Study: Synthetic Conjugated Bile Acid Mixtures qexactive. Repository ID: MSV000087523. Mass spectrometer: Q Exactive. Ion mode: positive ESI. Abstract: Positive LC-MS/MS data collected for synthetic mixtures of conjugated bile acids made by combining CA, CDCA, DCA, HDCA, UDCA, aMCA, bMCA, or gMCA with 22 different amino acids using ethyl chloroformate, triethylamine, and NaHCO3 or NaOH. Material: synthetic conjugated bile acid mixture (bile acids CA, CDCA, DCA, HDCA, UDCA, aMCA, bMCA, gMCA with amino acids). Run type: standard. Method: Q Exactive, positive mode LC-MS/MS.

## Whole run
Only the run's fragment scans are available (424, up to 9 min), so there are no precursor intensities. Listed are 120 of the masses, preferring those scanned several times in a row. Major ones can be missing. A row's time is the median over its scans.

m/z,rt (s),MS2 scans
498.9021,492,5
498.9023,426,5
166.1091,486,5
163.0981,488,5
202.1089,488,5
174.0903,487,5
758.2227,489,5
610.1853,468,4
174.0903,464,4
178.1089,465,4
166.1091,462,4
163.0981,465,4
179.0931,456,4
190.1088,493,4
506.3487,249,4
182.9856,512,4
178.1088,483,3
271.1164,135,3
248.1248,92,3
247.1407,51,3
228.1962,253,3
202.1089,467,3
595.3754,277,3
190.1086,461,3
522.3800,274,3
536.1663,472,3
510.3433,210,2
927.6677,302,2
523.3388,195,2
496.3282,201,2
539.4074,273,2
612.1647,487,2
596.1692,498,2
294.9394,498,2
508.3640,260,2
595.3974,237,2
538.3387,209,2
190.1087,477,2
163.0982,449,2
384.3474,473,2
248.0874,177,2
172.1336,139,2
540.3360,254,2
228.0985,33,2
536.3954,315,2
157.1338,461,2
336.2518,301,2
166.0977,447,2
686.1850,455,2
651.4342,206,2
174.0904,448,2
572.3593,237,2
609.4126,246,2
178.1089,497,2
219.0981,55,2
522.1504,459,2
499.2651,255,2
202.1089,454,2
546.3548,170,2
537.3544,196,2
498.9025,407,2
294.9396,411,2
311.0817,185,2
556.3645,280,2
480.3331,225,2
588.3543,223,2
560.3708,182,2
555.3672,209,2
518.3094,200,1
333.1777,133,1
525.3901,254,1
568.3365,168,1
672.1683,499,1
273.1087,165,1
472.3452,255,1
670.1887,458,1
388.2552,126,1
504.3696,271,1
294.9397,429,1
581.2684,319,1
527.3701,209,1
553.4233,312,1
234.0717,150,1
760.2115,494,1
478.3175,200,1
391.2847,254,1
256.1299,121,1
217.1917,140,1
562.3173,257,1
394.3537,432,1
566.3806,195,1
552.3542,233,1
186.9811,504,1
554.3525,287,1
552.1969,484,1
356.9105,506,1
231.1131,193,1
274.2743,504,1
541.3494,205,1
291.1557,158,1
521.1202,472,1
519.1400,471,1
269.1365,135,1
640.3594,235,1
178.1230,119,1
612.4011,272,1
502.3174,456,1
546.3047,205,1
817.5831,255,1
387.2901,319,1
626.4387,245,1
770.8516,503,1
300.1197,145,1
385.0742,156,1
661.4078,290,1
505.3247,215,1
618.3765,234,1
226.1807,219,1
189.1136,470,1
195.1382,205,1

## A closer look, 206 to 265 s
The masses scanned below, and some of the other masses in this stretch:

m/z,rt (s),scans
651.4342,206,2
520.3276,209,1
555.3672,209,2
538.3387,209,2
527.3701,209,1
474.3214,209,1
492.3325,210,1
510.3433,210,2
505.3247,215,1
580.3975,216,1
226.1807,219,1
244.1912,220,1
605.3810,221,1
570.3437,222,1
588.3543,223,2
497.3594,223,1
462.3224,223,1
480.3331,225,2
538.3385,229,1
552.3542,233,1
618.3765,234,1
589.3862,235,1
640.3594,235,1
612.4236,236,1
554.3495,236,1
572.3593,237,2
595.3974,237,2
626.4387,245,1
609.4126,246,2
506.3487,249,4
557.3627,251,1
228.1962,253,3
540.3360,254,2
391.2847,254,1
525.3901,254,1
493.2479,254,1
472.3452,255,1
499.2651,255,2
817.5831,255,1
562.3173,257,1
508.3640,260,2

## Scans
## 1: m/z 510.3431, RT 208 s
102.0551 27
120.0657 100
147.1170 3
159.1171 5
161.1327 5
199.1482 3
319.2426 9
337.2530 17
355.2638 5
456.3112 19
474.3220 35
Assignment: C28H48NO7+; most likely C28H47NO7 as [M+H]+. No structure assigned.
Structure candidates for C28H47NO7 [M+H]+, most likely first:
- Thr-bMCA, CC(O)C(NC(=O)CCC(C)C1CCC2C3C(O)C(O)C4CC(O)CCC4(C)C3CCC12C)C(=O)O (in silico), p=4%
- Thr-CA, CC(O)C(NC(=O)CCC(C)C1CCC2C3C(O)CC4CC(O)CCC4(C)C3CC(O)C12C)C(=O)O, p=3%
- CC(CCC(=O)NC(CCO)C(=O)O)C1CCC2C3C(O)C(O)C4CC(O)CCC4(C)C3CCC12C (in silico), p=3%
- other, p=90%

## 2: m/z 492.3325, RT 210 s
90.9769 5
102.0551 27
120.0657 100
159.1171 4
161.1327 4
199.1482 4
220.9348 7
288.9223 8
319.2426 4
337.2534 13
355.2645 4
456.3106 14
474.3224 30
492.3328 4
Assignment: Appears at about the same time as scan 1, and together they fit one molecule, C28H47NO7, as [M+H]+ there and [M+H-H2O]+ here. So this ion is probably C28H46NO6+.

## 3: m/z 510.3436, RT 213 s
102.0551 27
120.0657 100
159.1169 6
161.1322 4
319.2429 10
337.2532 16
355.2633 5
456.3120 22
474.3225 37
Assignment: C28H48NO7+; most likely C28H47NO7 as [M+H]+. No structure assigned. Likely class: Steroids and steroid derivatives.
Structure candidates for C28H47NO7 [M+H]+, most likely first:
- Thr-bMCA, CC(O)C(NC(=O)CCC(C)C1CCC2C3C(O)C(O)C4CC(O)CCC4(C)C3CCC12C)C(=O)O (in silico), p=4%
- Thr-CA, CC(O)C(NC(=O)CCC(C)C1CCC2C3C(O)CC4CC(O)CCC4(C)C3CC(O)C12C)C(=O)O, p=3%
- CC(CCC(=O)NC(CCO)C(=O)O)C1CCC2C3C(O)C(O)C4CC(O)CCC4(C)C3CCC12C (in silico), p=3%
- other, p=90%

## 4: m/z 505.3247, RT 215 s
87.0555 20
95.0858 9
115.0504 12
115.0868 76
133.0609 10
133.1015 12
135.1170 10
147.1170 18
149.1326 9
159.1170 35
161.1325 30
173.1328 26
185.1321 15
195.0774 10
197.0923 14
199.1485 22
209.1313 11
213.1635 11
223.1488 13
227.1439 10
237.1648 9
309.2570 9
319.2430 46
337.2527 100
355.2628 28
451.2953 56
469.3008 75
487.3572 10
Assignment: By mass alone: 173.1328 C13H17+, 161.1325 C12H17+, 159.1170 C12H15+, 115.0868 C5H11N2O+, 87.0555 C3H7N2O+.

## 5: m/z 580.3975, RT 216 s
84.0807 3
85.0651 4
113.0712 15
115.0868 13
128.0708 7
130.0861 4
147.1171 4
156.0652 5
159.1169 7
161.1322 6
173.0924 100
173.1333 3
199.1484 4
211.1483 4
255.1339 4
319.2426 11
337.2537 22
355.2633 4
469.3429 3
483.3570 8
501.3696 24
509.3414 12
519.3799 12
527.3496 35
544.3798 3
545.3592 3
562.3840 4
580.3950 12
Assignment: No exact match. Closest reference: Citrulline-gMCA, CC(CCC(=O)NC(CCCNC(N)=O)C(=O)O)C1CCC2C3C(O)C(O)C4CC(O)CCC4(C)C3CCC12C ([M+H]+ 566.3800), shifted by +14.0157 (+CH2). That gives C31H53N3O7 ([M+H]+). Probably one more CH2 (methylated form or homolog); the site is not known. The formula is firmer than the structure.

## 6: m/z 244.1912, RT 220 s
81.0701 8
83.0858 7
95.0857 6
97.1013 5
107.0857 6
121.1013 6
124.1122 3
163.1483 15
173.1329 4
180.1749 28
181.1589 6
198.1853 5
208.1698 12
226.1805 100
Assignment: C13H26NO3+; most likely C13H25NO3 as [M+H]+. No structure assigned. Likely class: Fatty Acyls.
Structure candidates for C13H25NO3 [M+H]+, most likely first:
- 13-amino-13-oxotridecanoic acid, NC(=O)CCCCCCCCCCCC(=O)O (in silico), p=21%
- other, p=79%

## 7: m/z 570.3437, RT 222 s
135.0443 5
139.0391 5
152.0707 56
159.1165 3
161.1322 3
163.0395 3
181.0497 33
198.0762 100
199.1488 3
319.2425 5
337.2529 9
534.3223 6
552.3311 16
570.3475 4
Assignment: C33H48NO7+; most likely C33H47NO7 as [M+H]+. No structure assigned. Likely class: Steroids and steroid derivatives.
Structure candidates for C33H47NO7 [M+H]+, most likely first:
- CC(CCC(=O)NC(Cc1ccc(O)c(O)c1)C(=O)O)C1CCC2C3C(=O)CC4CC(O)CCC4(C)C3CCC12C (in silico), p=20%
- other, p=80%

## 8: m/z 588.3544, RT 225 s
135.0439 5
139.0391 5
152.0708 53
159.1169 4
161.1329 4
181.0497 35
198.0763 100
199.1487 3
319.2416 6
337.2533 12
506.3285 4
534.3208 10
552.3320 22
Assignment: Neutral losses: 2 H2O to 552.3320, 3 H2O to 534.3208. Likely Ldopa-ca, CC(CCC(=O)NC(Cc1ccc(O)c(O)c1)C(=O)O)C1CCC2C3C(O)CC4CC(O)CCC4(C)C3CC(O)C12C or a close isomer (C33H49NO8, [M+H]+). Likely class: Steroids and steroid derivatives.

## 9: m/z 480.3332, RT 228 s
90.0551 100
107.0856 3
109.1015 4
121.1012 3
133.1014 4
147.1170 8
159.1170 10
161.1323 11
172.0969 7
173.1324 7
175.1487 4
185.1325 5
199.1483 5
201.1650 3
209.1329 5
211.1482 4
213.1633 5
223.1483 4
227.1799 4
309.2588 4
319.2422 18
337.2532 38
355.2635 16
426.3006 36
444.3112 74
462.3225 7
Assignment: [M+H]+ of C27H45NO6: Ala-CA, CC(NC(=O)CCC(C)C1CCC2C3C(O)CC4CC(O)CCC4(C)C3CC(O)C12C)C(=O)O, or an isomer much like it. Likely class: Steroids and steroid derivatives.
Structure candidates for C27H45NO6 [M+H]+, most likely first:
- Ala-CA, CC(NC(=O)CCC(C)C1CCC2C3C(O)CC4CC(O)CCC4(C)C3CC(O)C12C)C(=O)O, p=17%
- CC(CCC(=O)NCCC(=O)O)C1CCC2C3C(O)CC4CC(O)CCC4(C)C3CC(O)C12C, p=3%
- other, p=80%

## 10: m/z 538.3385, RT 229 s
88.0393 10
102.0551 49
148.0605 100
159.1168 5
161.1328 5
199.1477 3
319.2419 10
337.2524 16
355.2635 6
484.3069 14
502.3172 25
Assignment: C29H48NO8+; most likely C29H47NO8 as [M+H]+. No structure assigned.

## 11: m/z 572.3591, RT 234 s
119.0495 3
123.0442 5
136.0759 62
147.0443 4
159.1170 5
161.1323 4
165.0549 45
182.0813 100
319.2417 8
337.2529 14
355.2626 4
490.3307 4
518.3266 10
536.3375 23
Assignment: C33H50NO7+; most likely C33H49NO7 as [M+H]+. No structure assigned. Likely class: Steroids and steroid derivatives.

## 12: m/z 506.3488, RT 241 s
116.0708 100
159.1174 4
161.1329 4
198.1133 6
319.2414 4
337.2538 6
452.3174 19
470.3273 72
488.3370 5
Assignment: C29H47NO6, seen as [M+H]+. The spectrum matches Pro-gMCA, CC(CCC(=O)N1CCCC1C(=O)O)C1CCC2C3C(O)C(O)C4CC(O)CCC4(C)C3CCC12C (MSI level 2).

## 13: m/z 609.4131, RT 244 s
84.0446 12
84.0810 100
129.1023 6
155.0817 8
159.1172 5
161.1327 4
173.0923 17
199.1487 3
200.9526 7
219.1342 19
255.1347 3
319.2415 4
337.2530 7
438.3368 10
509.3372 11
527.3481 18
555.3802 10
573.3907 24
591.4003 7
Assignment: C33H57N2O8+; most likely C33H56N2O8 as [M+H]+. No structure assigned. Likely class: Steroids and steroid derivatives.

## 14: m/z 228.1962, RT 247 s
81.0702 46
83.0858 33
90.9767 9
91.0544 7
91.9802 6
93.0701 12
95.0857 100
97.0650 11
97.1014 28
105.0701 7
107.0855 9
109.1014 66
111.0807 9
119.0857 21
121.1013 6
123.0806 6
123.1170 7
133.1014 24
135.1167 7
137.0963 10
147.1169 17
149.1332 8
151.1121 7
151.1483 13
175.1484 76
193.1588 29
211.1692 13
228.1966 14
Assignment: The ion is C13H26NO2+. Likely class: Fatty Acyls.

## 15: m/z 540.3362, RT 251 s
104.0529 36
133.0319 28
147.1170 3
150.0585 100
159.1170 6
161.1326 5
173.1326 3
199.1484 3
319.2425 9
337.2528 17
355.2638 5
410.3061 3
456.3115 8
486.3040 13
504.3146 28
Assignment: C29H50NO6S+; most likely C29H49NO6S as [M+H]+. No structure assigned. Likely class: Steroids and steroid derivatives.

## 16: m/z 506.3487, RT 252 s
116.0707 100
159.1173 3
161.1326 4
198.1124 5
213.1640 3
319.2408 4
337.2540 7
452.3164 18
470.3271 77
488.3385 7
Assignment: Pro-gMCA, C29H47NO6, [M+H]+, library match (level 2). SMILES CC(CCC(=O)N1CCCC1C(=O)O)C1CCC2C3C(O)C(O)C4CC(O)CCC4(C)C3CCC12C

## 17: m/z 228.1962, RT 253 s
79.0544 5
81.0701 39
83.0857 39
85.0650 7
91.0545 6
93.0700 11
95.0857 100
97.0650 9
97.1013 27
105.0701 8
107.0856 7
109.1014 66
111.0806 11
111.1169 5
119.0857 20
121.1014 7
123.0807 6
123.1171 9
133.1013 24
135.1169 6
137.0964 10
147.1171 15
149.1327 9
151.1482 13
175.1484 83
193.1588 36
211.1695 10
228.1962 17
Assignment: The ion is C13H26NO2+. Likely class: Fatty Acyls.

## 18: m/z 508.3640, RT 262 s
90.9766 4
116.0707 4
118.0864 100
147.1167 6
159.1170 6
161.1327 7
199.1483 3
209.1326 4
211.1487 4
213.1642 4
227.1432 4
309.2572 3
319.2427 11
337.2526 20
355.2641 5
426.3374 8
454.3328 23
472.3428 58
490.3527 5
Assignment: C29H50NO6+; most likely C29H49NO6 as [M+H]+. No structure assigned. Likely class: Steroids and steroid derivatives.

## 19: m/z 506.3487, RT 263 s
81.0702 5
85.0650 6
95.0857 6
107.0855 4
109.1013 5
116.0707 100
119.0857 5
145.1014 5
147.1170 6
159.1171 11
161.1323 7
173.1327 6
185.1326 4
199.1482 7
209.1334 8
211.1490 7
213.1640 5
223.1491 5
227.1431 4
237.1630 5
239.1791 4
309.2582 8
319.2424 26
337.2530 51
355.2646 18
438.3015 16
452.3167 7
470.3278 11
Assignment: Tentative: Pro-gMCA (C29H47NO6, [M+H]+), CC(CCC(=O)N1CCCC1C(=O)O)C1CCC2C3C(O)C(O)C4CC(O)CCC4(C)C3CCC12C, or a close isomer.

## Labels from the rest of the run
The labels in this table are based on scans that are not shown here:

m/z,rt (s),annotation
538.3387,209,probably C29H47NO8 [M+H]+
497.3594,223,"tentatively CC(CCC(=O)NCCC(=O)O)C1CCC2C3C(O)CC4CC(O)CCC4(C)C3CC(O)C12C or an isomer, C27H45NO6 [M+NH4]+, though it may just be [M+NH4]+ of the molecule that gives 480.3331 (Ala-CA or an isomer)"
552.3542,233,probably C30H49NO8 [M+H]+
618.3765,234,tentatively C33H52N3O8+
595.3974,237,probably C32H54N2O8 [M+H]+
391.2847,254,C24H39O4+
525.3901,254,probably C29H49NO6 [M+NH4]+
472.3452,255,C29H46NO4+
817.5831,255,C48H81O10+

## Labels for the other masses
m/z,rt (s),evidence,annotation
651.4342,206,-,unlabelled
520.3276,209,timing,probably [M+H-H2O]+ of the molecule that gives 538.3387 (C29H47NO8)
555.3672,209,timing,probably [M+NH4]+ of the molecule that gives 538.3387 (C29H47NO8)
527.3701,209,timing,probably [M+NH4]+ of the molecule that gives 510.3433 (C28H47NO7)
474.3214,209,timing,probably [M+H-2H2O]+ of the molecule that gives 510.3433 (C28H47NO7)
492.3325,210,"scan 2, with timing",probably [M+H-H2O]+ of the molecule that gives 510.3433 (C28H47NO7)
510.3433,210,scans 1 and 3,probably C28H47NO7 [M+H]+
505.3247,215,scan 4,unlabelled
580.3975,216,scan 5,probably C31H53N3O7 [M+H]+
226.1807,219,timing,probably [M+H-H2O]+ of the molecule that gives 244.1912 (C13H25NO3)
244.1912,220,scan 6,probably C13H25NO3 [M+H]+
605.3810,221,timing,probably [M+NH4]+ of the molecule that gives 588.3543 (likely Ldopa-ca or an isomer)
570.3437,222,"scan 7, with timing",probably [M+H-H2O]+ of the molecule that gives 588.3543 (likely Ldopa-ca or an isomer)
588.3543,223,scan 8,"likely Ldopa-ca or an isomer, C33H49NO8 [M+H]+"
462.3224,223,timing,probably [M+H-H2O]+ of the molecule that gives 480.3331 (Ala-CA or an isomer)
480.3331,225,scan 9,"Ala-CA or an isomer, C27H45NO6 [M+H]+"
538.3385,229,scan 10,probably C29H47NO8 [M+H]+
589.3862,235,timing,probably [M+NH4]+ of the molecule that gives 572.3593 (C33H49NO7)
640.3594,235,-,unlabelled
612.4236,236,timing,probably [M+NH4]+ of the molecule that gives 595.3974 (C32H54N2O8)
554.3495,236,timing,probably [M+H-H2O]+ of the molecule that gives 572.3593 (C33H49NO7)
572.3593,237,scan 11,probably C33H49NO7 [M+H]+
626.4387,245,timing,probably [M+NH4]+ of the molecule that gives 609.4126 (C33H56N2O8)
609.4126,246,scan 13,probably C33H56N2O8 [M+H]+
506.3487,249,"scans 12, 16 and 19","putatively Pro-gMCA, C29H47NO6 [M+H]+"
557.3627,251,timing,probably [M+NH4]+ of the molecule that gives 540.3360 (C29H49NO6S)
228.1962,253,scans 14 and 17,C13H26NO2+
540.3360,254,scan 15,probably C29H49NO6S [M+H]+
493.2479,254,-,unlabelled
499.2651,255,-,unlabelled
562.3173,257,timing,probably [M+Na]+ of the molecule that gives 540.3360 (C29H49NO6S)
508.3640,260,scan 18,probably C29H49NO6 [M+H]+

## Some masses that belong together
- At 209 s, 3 masses probably come from one molecule, C29H47NO8: 538.3387 [M+H]+, 555.3672 [M+NH4]+ and 520.3276 [M+H-H2O]+.
- At 210 s, 4 masses probably come from one molecule, C28H47NO7: 510.3433 [M+H]+, 527.3701 [M+NH4]+, 492.3325 [M+H-H2O]+ and 474.3214 [M+H-2H2O]+.
- At 220 s, 2 masses probably come from one molecule, C13H25NO3: 244.1912 [M+H]+ and 226.1807 [M+H-H2O]+.
- At 223 s, 3 masses probably come from one molecule, likely Ldopa-ca or an isomer (C33H49NO8): 588.3543 [M+H]+, 605.3810 [M+NH4]+ and 570.3437 [M+H-H2O]+.
- At 225 s, 2 masses probably come from one molecule, Ala-CA or an isomer (C27H45NO6): 480.3331 [M+H]+ and 462.3224 [M+H-H2O]+.
- At 237 s, 3 masses probably come from one molecule, C33H49NO7: 572.3593 [M+H]+, 589.3862 [M+NH4]+ and 554.3495 [M+H-H2O]+.
- At 237 s, 2 masses probably come from one molecule, C32H54N2O8: 595.3974 [M+H]+ and 612.4236 [M+NH4]+.
- At 246 s, 2 masses probably come from one molecule, C33H56N2O8: 609.4126 [M+H]+ and 626.4387 [M+NH4]+.
- At 254 s, 3 masses probably come from one molecule, C29H49NO6S: 540.3360 [M+H]+, 562.3173 [M+Na]+ and 557.3627 [M+NH4]+.